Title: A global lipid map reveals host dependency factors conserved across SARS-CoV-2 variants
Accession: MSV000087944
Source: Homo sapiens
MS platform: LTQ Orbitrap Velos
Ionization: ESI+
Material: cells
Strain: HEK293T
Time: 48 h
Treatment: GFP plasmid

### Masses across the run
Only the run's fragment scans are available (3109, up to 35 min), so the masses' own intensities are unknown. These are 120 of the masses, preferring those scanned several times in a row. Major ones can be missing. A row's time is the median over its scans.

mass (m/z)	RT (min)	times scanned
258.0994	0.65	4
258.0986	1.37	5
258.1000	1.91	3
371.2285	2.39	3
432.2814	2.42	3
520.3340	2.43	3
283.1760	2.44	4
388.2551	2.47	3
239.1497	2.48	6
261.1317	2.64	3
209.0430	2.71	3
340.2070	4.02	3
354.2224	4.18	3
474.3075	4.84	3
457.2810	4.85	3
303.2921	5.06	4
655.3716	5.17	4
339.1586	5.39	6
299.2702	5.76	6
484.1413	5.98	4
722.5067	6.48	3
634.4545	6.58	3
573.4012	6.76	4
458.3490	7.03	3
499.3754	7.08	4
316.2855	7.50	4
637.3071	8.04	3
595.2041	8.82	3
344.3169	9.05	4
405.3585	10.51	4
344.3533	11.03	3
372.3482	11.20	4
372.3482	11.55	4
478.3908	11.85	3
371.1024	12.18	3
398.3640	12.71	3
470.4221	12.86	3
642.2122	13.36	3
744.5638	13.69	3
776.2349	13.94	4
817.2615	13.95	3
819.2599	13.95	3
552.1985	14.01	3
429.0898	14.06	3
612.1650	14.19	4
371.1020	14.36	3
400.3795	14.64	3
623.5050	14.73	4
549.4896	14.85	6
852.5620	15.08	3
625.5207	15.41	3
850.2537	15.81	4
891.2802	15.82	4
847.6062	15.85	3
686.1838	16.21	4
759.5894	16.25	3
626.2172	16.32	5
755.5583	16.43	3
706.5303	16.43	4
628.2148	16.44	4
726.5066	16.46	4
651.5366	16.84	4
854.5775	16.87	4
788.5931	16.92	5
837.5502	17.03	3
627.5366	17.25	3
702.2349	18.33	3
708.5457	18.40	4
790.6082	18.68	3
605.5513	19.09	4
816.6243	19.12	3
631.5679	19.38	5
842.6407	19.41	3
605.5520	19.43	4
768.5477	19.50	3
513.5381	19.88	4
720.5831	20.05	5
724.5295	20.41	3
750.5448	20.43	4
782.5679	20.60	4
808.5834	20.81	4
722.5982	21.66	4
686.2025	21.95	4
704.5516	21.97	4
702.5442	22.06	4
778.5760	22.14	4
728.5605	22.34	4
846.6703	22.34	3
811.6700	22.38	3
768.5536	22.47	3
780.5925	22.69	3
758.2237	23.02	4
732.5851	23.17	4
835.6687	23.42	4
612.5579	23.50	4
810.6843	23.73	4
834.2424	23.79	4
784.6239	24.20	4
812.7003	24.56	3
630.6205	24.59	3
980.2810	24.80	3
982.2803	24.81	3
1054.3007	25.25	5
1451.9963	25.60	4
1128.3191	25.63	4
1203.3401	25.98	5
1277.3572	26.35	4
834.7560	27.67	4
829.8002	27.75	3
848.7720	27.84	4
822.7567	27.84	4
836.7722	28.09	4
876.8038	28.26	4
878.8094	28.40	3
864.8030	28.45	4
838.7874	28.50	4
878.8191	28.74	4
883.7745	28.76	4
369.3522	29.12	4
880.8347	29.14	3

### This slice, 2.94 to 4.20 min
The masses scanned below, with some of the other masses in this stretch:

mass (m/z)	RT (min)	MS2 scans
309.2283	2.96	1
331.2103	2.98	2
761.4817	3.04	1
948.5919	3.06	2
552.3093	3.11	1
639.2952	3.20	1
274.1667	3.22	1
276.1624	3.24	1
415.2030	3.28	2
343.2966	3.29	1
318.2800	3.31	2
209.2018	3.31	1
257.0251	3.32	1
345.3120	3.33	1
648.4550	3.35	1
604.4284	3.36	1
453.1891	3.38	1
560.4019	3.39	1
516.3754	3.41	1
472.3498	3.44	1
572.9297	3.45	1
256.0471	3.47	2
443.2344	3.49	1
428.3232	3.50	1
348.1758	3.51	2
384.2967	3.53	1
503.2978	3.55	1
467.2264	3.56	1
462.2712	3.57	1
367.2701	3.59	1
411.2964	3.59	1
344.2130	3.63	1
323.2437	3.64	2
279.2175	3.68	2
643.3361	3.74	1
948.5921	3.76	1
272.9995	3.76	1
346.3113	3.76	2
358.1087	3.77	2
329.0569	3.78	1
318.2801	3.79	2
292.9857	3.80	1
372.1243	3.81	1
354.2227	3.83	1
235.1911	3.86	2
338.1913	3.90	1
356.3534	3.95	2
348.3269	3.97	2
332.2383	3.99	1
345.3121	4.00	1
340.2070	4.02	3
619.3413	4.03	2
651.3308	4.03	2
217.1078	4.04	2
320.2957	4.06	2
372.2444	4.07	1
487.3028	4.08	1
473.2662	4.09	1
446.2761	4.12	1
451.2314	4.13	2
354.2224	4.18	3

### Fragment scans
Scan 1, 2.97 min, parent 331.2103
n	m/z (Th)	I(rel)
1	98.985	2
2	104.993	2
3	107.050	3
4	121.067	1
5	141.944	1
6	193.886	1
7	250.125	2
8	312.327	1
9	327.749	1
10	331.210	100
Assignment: Tentative composition C15H32NaO6+. Another ion of the same compound would help confirm this.

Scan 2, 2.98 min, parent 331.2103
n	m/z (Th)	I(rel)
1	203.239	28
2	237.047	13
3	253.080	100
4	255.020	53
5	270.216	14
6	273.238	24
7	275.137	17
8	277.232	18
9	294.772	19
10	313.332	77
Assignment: Tentative composition C15H32NaO6+. Another ion of the same compound would help confirm this. Much of the strong signal is not assigned to this ion.

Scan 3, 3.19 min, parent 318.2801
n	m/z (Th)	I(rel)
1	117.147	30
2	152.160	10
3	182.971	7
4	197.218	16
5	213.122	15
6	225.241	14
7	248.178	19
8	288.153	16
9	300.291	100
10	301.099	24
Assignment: Tentative composition C21H36NO+. This scan alone may not settle the call. Much of the strong signal is not assigned to this ion.

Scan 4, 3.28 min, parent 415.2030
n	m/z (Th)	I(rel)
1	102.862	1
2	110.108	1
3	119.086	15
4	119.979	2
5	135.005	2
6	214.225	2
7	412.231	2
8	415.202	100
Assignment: [M]+ of C26H27N2O3, probably tetramethylrhodamine ethyl ester(1+), CCOC(=O)c1ccccc1-c1c2ccc(=[N+](C)C)cc-2oc2cc(N(C)C)ccc12. (p = 0.77).
Peak formulas, by exact mass: 119.086 = C9H11+; 415.202 = C26H27N2O3+ (precursor)
Candidates for C26H27N2O3 [M]+, with the chance of each: tetramethylrhodamine ethyl ester(1+), CCOC(=O)c1ccccc1-c1c2ccc(=[N+](C)C)cc-2oc2cc(N(C)C)ccc12: 0.77; something else: 0.23

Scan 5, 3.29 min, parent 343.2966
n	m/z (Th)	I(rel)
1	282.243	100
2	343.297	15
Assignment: The ion is C19H39N2O3+. (p = 0.97).
Peak formulas, by exact mass: 282.243 = C17H32NO2+; 343.297 = C19H39N2O3+ (precursor)

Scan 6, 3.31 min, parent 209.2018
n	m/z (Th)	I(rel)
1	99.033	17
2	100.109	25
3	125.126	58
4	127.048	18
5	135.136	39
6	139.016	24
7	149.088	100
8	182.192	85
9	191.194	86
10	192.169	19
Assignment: Tentative composition C13H25N2+. This scan alone may not settle the call. Much of the strong signal is not assigned to this ion.

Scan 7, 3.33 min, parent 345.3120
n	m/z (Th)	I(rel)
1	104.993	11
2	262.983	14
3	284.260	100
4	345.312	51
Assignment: Tentative formulas, best first: C19H41N2O3+ 0.11.

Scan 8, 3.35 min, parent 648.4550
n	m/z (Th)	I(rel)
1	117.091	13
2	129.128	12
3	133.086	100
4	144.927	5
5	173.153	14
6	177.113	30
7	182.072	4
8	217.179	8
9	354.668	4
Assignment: By mass alone: 133.086 C6H13O3+, 129.128 C8H17O+, 117.091 C6H13O2+. Commonly read as 133.086 (polyethylene glycol unit), though other structures fit.

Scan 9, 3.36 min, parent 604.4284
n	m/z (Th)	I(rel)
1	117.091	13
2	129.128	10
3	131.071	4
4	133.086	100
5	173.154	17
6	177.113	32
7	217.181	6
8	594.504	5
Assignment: Ion C28H62NO12+, likely [M+NH4]+ of C28H58O12; structure open. (p = 0.96). Class: Organooxygen compounds.
Peak formulas, by exact mass: 117.091 = C6H13O2+; 129.128 = C8H17O+; 131.071 = C6H11O3+; 133.086 = C6H13O3+; 173.154 = C10H21O2+; 177.113 = C8H17O4+; 217.181 = C12H25O3+
Candidates for C28H58O12 [M+NH4]+, with the chance of each: CCCCCCOCCOCCOCCOCCOCCOCCOCCOCCOCCOCCOCCO: 0.47; CCC(C)CCOCCOCCOCCOCCOCCOCCOCCOCCOCCOCCOCCO (in silico): 0.05; something else: 0.48

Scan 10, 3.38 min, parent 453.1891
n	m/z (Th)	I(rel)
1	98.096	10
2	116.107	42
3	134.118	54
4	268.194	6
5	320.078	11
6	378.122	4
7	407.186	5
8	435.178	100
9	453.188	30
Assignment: Precursor loses H2O to 435.178. By mass alone: 134.118 C6H16NO2+, 116.107 C6H14NO+, 98.096 C6H12N+.

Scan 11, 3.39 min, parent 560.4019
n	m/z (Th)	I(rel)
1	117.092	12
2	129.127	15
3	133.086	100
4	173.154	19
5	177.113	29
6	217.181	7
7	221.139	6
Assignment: Ion C26H58NO11+, likely [M+NH4]+ of C26H54O11; structure open. (p = 0.99). Class: Organooxygen compounds.
Peak formulas, by exact mass: 117.092 = C6H13O2+; 129.127 = C8H17O+; 133.086 = C6H13O3+; 173.154 = C10H21O2+; 177.113 = C8H17O4+; 217.181 = C12H25O3+; 221.139 = C10H21O5+
Candidates for C26H54O11 [M+NH4]+, with the chance of each: CCCCCCOCCOCCOCCOCCOCCOCCOCCOCCOCCOCCO: 0.45; CCC(C)CCOCCOCCOCCOCCOCCOCCOCCOCCOCCOCCO (in silico): 0.05; something else: 0.50

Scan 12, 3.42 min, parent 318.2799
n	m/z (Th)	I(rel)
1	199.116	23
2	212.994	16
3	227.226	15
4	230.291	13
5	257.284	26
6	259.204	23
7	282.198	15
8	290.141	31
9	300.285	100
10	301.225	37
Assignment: Tentative composition C21H36NO+. Much of the strong signal is not assigned to this ion.

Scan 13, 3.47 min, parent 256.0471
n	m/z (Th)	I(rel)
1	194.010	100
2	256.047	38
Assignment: Ion C11H14NO2S2+, likely [M+H]+ of C11H13NO2S2; structure open. (p = 0.99).
Peak formulas, by exact mass: 194.010 = C9H8NS2+; 256.047 = C11H14NO2S2+ (precursor)
Candidates for C11H13NO2S2 [M+H]+, with the chance of each: 2-[2-(1,3-benzothiazol-2-ylsulfanyl)ethoxy]ethanol, OCCOCCSc1nc2ccccc2s1: 0.48; something else: 0.52

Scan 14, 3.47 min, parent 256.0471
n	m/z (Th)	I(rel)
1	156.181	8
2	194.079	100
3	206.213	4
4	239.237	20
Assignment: The ion is C11H14NO2S2+. This scan alone may not settle the call. Much of the strong signal is not assigned to this ion.

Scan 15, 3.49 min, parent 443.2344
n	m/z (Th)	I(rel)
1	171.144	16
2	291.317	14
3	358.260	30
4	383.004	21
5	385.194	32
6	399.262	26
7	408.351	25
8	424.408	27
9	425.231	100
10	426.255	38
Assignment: Tentative composition C28H31N2O3+. Much of the strong signal is not assigned to this ion.

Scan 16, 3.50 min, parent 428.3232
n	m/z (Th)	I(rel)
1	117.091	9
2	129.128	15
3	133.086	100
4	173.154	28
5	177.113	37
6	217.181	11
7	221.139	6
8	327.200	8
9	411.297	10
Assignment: Tentatively CCCCCCOCCOCCOCCOCCOCCOCCOCCO (C20H42O8, [M+NH4]+). (p = 0.51). Class: Organooxygen compounds.
Peak formulas, by exact mass: 117.091 = C6H13O2+; 129.128 = C8H17O+; 133.086 = C6H13O3+; 173.154 = C10H21O2+; 177.113 = C8H17O4+; 217.181 = C12H25O3+; 221.139 = C10H21O5+; 411.297 = C20H43O8+
Candidates for C20H42O8 [M+NH4]+, with the chance of each: CCCCCCOCCOCCOCCOCCOCCOCCOCCO: 0.51; CCC(C)CCOCCOCCOCCOCCOCCOCCOCCO: 0.10; CC(C)(C)CCOCCOCCOCCOCCOCCOCCOCCO: 0.06; CCCC(C)COCCOCCOCCOCCOCCOCCOCCO: 0.03; something else: 0.30

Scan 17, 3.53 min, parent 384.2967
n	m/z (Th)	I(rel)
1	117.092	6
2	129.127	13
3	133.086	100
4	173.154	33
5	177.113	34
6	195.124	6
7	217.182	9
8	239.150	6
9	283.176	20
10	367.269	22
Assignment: Ion C18H42NO7+, likely [M+NH4]+ of C18H38O7; structure open. (p = 0.98). Class: Organooxygen compounds.
Peak formulas, by exact mass: 117.092 = C6H13O2+; 129.127 = C8H17O+; 133.086 = C6H13O3+; 173.154 = C10H21O2+; 177.113 = C8H17O4+; 195.124 = C8H19O5+; 239.150 = C10H23O6+; 283.176 = C12H27O7+; 367.269 = C18H39O7+
Candidates for C18H38O7 [M+NH4]+, with the chance of each: CCCCCCOCCOCCOCCOCCOCCOCCO: 0.43; CCC(C)CCOCCOCCOCCOCCOCCOCCO: 0.08; something else: 0.49

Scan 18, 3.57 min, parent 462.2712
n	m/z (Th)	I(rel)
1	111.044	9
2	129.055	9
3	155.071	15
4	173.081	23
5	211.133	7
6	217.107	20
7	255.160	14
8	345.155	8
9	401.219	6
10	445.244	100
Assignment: Ion C22H40NO9+, likely [M+NH4]+ of C22H36O9; structure open. (p = 0.82).
Peak formulas, by exact mass: 111.044 = C6H7O2+; 129.055 = C6H9O3+; 155.071 = C8H11O3+; 173.081 = C8H13O4+; 211.133 = C12H19O3+; 217.107 = C10H17O5+; 255.160 = C14H23O4+; 345.155 = C16H25O8+; 401.219 = C20H33O8+; 445.244 = C22H37O9+

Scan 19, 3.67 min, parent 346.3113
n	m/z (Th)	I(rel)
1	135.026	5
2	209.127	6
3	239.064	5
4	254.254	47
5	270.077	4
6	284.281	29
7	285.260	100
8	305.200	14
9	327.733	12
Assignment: Tentative composition C23H40NO+. This scan alone may not settle the call. Much of the strong signal is not assigned to this ion.

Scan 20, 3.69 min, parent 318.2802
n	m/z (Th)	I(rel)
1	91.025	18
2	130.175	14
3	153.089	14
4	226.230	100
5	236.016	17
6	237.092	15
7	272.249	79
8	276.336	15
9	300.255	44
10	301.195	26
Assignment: Tentative composition C21H36NO+.

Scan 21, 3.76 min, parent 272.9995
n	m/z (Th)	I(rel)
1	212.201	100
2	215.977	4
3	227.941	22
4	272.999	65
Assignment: Reads as inorganic or metal-containing ion. (p = 0.80)

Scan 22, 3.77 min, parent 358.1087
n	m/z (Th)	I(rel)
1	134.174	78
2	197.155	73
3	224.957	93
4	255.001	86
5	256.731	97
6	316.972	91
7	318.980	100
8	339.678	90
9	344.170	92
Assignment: Tentative composition C16H22Cl2N3O2+.

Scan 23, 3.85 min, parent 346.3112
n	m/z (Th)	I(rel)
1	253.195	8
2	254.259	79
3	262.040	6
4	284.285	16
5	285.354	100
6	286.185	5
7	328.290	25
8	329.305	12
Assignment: The ion is C23H40NO+. This scan alone may not settle the call. Much of the strong signal is not assigned to this ion.

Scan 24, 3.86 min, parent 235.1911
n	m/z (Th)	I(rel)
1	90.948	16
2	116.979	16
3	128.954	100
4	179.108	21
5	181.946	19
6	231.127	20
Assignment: Tentative composition C12H27O4+. This scan alone may not settle the call.

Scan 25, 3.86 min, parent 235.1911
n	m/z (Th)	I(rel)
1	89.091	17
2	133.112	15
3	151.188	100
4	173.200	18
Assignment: Tentative composition C12H27O4+. This scan alone may not settle the call. Much of the strong signal is not assigned to this ion.

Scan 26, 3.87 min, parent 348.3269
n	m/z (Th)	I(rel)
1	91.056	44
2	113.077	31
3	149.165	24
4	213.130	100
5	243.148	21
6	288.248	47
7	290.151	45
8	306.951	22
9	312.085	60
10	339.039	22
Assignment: The ion is C23H42NO+. This scan alone may not settle the call. Much of the strong signal is not assigned to this ion.

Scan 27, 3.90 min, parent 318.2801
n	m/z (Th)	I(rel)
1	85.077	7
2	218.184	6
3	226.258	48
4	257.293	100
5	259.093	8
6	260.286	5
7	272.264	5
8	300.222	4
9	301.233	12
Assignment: Tentative composition C21H36NO+. This scan alone may not settle the call. Much of the strong signal is not assigned to this ion.

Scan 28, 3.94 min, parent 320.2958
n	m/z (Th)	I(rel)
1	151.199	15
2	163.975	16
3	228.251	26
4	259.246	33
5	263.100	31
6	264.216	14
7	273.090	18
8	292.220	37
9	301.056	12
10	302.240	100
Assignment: Tentative composition C21H38NO+. This scan alone may not settle the call. Much of the strong signal is not assigned to this ion.

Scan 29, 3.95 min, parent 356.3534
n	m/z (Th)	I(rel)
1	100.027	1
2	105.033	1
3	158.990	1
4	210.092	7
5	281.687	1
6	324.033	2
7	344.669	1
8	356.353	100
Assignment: Tentative composition C22H46NO2+.

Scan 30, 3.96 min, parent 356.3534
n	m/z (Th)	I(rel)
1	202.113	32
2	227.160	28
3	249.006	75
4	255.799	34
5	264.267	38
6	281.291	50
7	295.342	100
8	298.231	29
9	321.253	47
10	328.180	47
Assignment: Tentative composition C22H46NO2+. Much of the strong signal is not assigned to this ion.

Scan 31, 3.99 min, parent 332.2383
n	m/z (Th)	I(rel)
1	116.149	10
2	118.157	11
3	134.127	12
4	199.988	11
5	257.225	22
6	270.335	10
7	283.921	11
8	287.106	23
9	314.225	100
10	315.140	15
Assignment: Tentative composition C24H30N+. This scan alone may not settle the call.

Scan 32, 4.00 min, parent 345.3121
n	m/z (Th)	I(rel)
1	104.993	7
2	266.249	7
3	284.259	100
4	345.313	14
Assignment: Tentative composition C19H41N2O3+. (p = 0.54).
Peak formulas, by exact mass: 266.249 = C17H32NO+; 284.259 = C17H34NO2+; 345.313 = C19H41N2O3+ (precursor)
Candidates for C19H40N2O3 [M+H]+, with the chance of each: C[N+](C)([O-])CCCNC(=O)CCCCCCCCCCCCCO (in silico): 0.13; something else: 0.87

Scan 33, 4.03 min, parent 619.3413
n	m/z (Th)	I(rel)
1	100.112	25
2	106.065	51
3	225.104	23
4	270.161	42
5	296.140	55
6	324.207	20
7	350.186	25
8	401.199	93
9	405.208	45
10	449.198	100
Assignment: Ion C37H43N6O3+, likely [M+H]+ of C37H42N6O3; structure open. (p = 0.78).
Peak formulas, by exact mass: 100.112 = C6H14N+; 106.065 = C7H8N+; 225.104 = C14H13N2O+; 270.161 = C16H20N3O+; 296.140 = C17H18N3O2+; 324.207 = C20H26N3O+; 401.199 = C24H25N4O2+; 405.208 = C27H25N4+; 449.198 = C28H25N4O2+
Candidates for C37H42N6O3 [M+H]+, with the chance of each: CCNC(=O)Nc1ccc(Cc2ccc(NC(=O)Nc3ccc(Cc4ccc(NC(=O)NC5CCCCC5)cc4)cc3)cc2)cc1 (in silico): 0.15; something else: 0.85

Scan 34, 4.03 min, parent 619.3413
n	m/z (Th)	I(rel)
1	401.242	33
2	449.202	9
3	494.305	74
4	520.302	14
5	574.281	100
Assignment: Tentative composition C37H43N6O3+. This scan alone may not settle the call.

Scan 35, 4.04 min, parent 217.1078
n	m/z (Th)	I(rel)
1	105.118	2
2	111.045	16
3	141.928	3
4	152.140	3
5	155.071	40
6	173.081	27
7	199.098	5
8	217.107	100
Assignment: Tentative composition C10H17O5+. The call may need more than this one scan. (p = 0.53).
Peak formulas, by exact mass: 111.045 = C6H7O2+; 155.071 = C8H11O3+; 173.081 = C8H13O4+; 199.098 = C10H15O4+; 217.107 = C10H17O5+ (precursor)
Candidates, with the chance of each: bis(2-hydroxyethyl) hexanedioate, O=C(CCCCC(=O)OCCO)OCCO as [M+H-H2O]+: 0.06; Lactone G (AA-DEG), O=C1CCCCC(=O)OCCOCCO1 as [M+H]+: 0.06; 6-[2-(2-hydroxyethoxy)ethoxy]-6-oxohexanoic acid, O=C(O)CCCCC(=O)OCCOCCO as [M+H-H2O]+: 0.04; something else: 0.84

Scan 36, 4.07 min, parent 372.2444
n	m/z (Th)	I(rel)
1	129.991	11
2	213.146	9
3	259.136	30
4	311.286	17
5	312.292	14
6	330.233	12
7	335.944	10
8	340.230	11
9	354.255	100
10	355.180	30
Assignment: Precursor loses C2H2O to 330.233.

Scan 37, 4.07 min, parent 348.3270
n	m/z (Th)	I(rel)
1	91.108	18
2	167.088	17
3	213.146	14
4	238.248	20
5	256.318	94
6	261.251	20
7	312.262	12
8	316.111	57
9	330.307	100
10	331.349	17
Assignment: Tentative composition C23H42NO+. This scan alone may not settle the call. Much of the strong signal is not assigned to this ion.

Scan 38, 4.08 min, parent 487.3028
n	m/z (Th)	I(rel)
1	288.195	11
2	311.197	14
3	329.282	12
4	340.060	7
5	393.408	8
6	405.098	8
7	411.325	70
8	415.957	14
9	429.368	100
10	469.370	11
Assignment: Tentative composition C24H43N2O8+. Another ion of the same compound would help confirm this. Much of the strong signal is not assigned to this ion.

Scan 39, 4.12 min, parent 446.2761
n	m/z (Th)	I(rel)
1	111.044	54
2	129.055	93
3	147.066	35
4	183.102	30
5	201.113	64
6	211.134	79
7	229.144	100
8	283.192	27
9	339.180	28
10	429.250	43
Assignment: Ion C22H40NO8+, likely [M+NH4]+ of C22H36O8; structure open. (p = 0.89).
Peak formulas, by exact mass: 111.044 = C6H7O2+; 129.055 = C6H9O3+; 147.066 = C6H11O4+; 183.102 = C10H15O3+; 201.113 = C10H17O4+; 211.134 = C12H19O3+; 229.144 = C12H21O4+; 283.192 = C16H27O4+; 429.250 = C22H37O8+
Candidates for C22H36O8 [M+NH4]+, with the chance of each: O=C1CCCCC(=O)OCCCCOC(=O)CCCCC(=O)OCCCCCCO1 (in silico): 0.09; CC1(C)COC(=O)CCCCC(=O)OCC(C)(C)COC(=O)CCCCC(=O)OC1: 0.04; O=C1CCCCCCC(=O)OCCCCOC(=O)CCCCC(=O)OCCCCO1 (in silico): 0.03; something else: 0.84

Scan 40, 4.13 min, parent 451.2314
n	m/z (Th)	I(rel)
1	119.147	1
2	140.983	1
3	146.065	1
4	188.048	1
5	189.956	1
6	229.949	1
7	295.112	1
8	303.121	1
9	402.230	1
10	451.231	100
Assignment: Comes out with scan 39, and the two masses fit one molecule, C22H36O8, as [M+NH4]+ there and [M+Na]+ here. That would make the ion C22H36NaO8+.

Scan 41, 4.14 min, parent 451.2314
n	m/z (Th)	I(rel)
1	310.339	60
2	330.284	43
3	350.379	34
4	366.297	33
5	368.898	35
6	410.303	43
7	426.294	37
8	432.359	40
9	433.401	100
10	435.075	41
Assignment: Appears at about the same time as scan 39, and together they fit one molecule, C22H36O8, as [M+NH4]+ there and [M+Na]+ here. So this ion is probably C22H36NaO8+.

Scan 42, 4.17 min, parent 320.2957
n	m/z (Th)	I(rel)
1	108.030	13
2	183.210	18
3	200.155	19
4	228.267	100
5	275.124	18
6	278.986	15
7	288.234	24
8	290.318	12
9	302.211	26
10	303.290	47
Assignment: Tentative composition C21H38NO+. This scan alone may not settle the call.

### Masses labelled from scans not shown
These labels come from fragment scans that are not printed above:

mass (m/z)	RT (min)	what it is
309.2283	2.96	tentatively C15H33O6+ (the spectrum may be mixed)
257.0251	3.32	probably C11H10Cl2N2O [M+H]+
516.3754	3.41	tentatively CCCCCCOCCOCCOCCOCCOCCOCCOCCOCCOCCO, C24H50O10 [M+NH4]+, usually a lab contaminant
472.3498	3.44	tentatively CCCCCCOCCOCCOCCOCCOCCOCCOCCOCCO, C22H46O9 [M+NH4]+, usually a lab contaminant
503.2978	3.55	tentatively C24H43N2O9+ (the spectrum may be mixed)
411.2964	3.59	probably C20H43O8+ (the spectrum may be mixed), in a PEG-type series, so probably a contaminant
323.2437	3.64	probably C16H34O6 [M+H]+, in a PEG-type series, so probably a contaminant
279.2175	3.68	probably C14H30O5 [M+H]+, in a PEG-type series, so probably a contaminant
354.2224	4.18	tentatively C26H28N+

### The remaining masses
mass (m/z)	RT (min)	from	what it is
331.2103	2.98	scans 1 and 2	tentatively C15H32NaO6+
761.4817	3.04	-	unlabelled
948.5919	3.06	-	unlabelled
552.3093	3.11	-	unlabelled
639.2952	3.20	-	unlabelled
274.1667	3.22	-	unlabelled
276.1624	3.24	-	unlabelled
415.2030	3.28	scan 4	likely tetramethylrhodamine ethyl ester(1+), C26H27N2O3 [M]+, usually a lab contaminant
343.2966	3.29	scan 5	C19H39N2O3+
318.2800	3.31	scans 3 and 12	tentatively C21H36NO+ (the spectrum may be mixed)
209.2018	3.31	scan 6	tentatively C13H25N2+ (the spectrum may be mixed)
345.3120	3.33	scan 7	unlabelled
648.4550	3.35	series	probably a PEG-type polymer or detergent, one of a series 44.026 Da apart in neutral mass
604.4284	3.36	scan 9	probably C28H58O12 [M+NH4]+, in a PEG-type series, so probably a contaminant
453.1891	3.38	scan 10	unlabelled
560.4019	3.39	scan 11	probably C26H54O11 [M+NH4]+, in a PEG-type series, so probably a contaminant
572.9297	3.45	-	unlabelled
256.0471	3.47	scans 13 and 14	probably C11H13NO2S2 [M+H]+
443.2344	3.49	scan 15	tentatively C28H31N2O3+ (the spectrum may be mixed)
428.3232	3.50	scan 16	tentatively CCCCCCOCCOCCOCCOCCOCCOCCOCCO, C20H42O8 [M+NH4]+, usually a lab contaminant
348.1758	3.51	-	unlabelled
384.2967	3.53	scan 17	probably C18H38O7 [M+NH4]+, in a PEG-type series, so probably a contaminant
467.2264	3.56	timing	probably [M+Na]+ of the molecule that gives 462.2712 (C22H36O9)
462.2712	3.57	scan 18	probably C22H36O9 [M+NH4]+
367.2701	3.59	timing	probably [M+H]+ of the molecule that gives 384.2967 (C18H38O7), in a PEG-type series, so probably a contaminant
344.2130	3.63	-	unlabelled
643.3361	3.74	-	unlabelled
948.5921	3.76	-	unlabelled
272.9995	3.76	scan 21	probably an inorganic or metal-containing ion
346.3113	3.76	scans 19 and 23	tentatively C23H40NO+ (the spectrum may be mixed)
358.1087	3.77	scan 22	tentatively C16H22Cl2N3O2+
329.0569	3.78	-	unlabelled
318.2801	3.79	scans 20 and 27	tentatively C21H36NO+
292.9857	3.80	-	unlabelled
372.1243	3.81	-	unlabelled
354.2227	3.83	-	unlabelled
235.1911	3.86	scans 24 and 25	tentatively C12H27O4+, in a PEG-type series, so probably a contaminant
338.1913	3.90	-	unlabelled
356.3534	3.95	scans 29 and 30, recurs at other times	tentatively C22H46NO2+ (perhaps background, or a peak's tail)
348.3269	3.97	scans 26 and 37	probably C23H42NO+ (the spectrum may be mixed)
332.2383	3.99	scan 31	tentatively C24H30N+
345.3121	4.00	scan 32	tentatively C19H41N2O3+
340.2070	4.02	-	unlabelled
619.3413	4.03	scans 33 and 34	probably C37H42N6O3 [M+H]+
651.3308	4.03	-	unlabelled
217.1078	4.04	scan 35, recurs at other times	tentatively C10H17O5+ (perhaps background, or a peak's tail)
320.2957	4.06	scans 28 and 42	tentatively C21H38NO+ (the spectrum may be mixed)
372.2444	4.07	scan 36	unlabelled
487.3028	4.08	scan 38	tentatively C24H43N2O8+ (the spectrum may be mixed)
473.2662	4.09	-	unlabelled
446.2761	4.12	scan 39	probably C22H36O8 [M+NH4]+
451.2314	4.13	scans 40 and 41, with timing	probably [M+Na]+ of the molecule that gives 446.2761 (C22H36O8)

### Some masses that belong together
- At 3.53 min, 2 masses probably come from one molecule, C18H38O7, in a PEG-type series, so probably a contaminant: 384.2967 [M+NH4]+ and 367.2701 [M+H]+.
- At 3.57 min, 2 masses probably come from one molecule, C22H36O9: 462.2712 [M+NH4]+ and 467.2264 [M+Na]+.
- At 4.12 min, 2 masses probably come from one molecule, C22H36O8: 446.2761 [M+NH4]+ and 451.2314 [M+Na]+.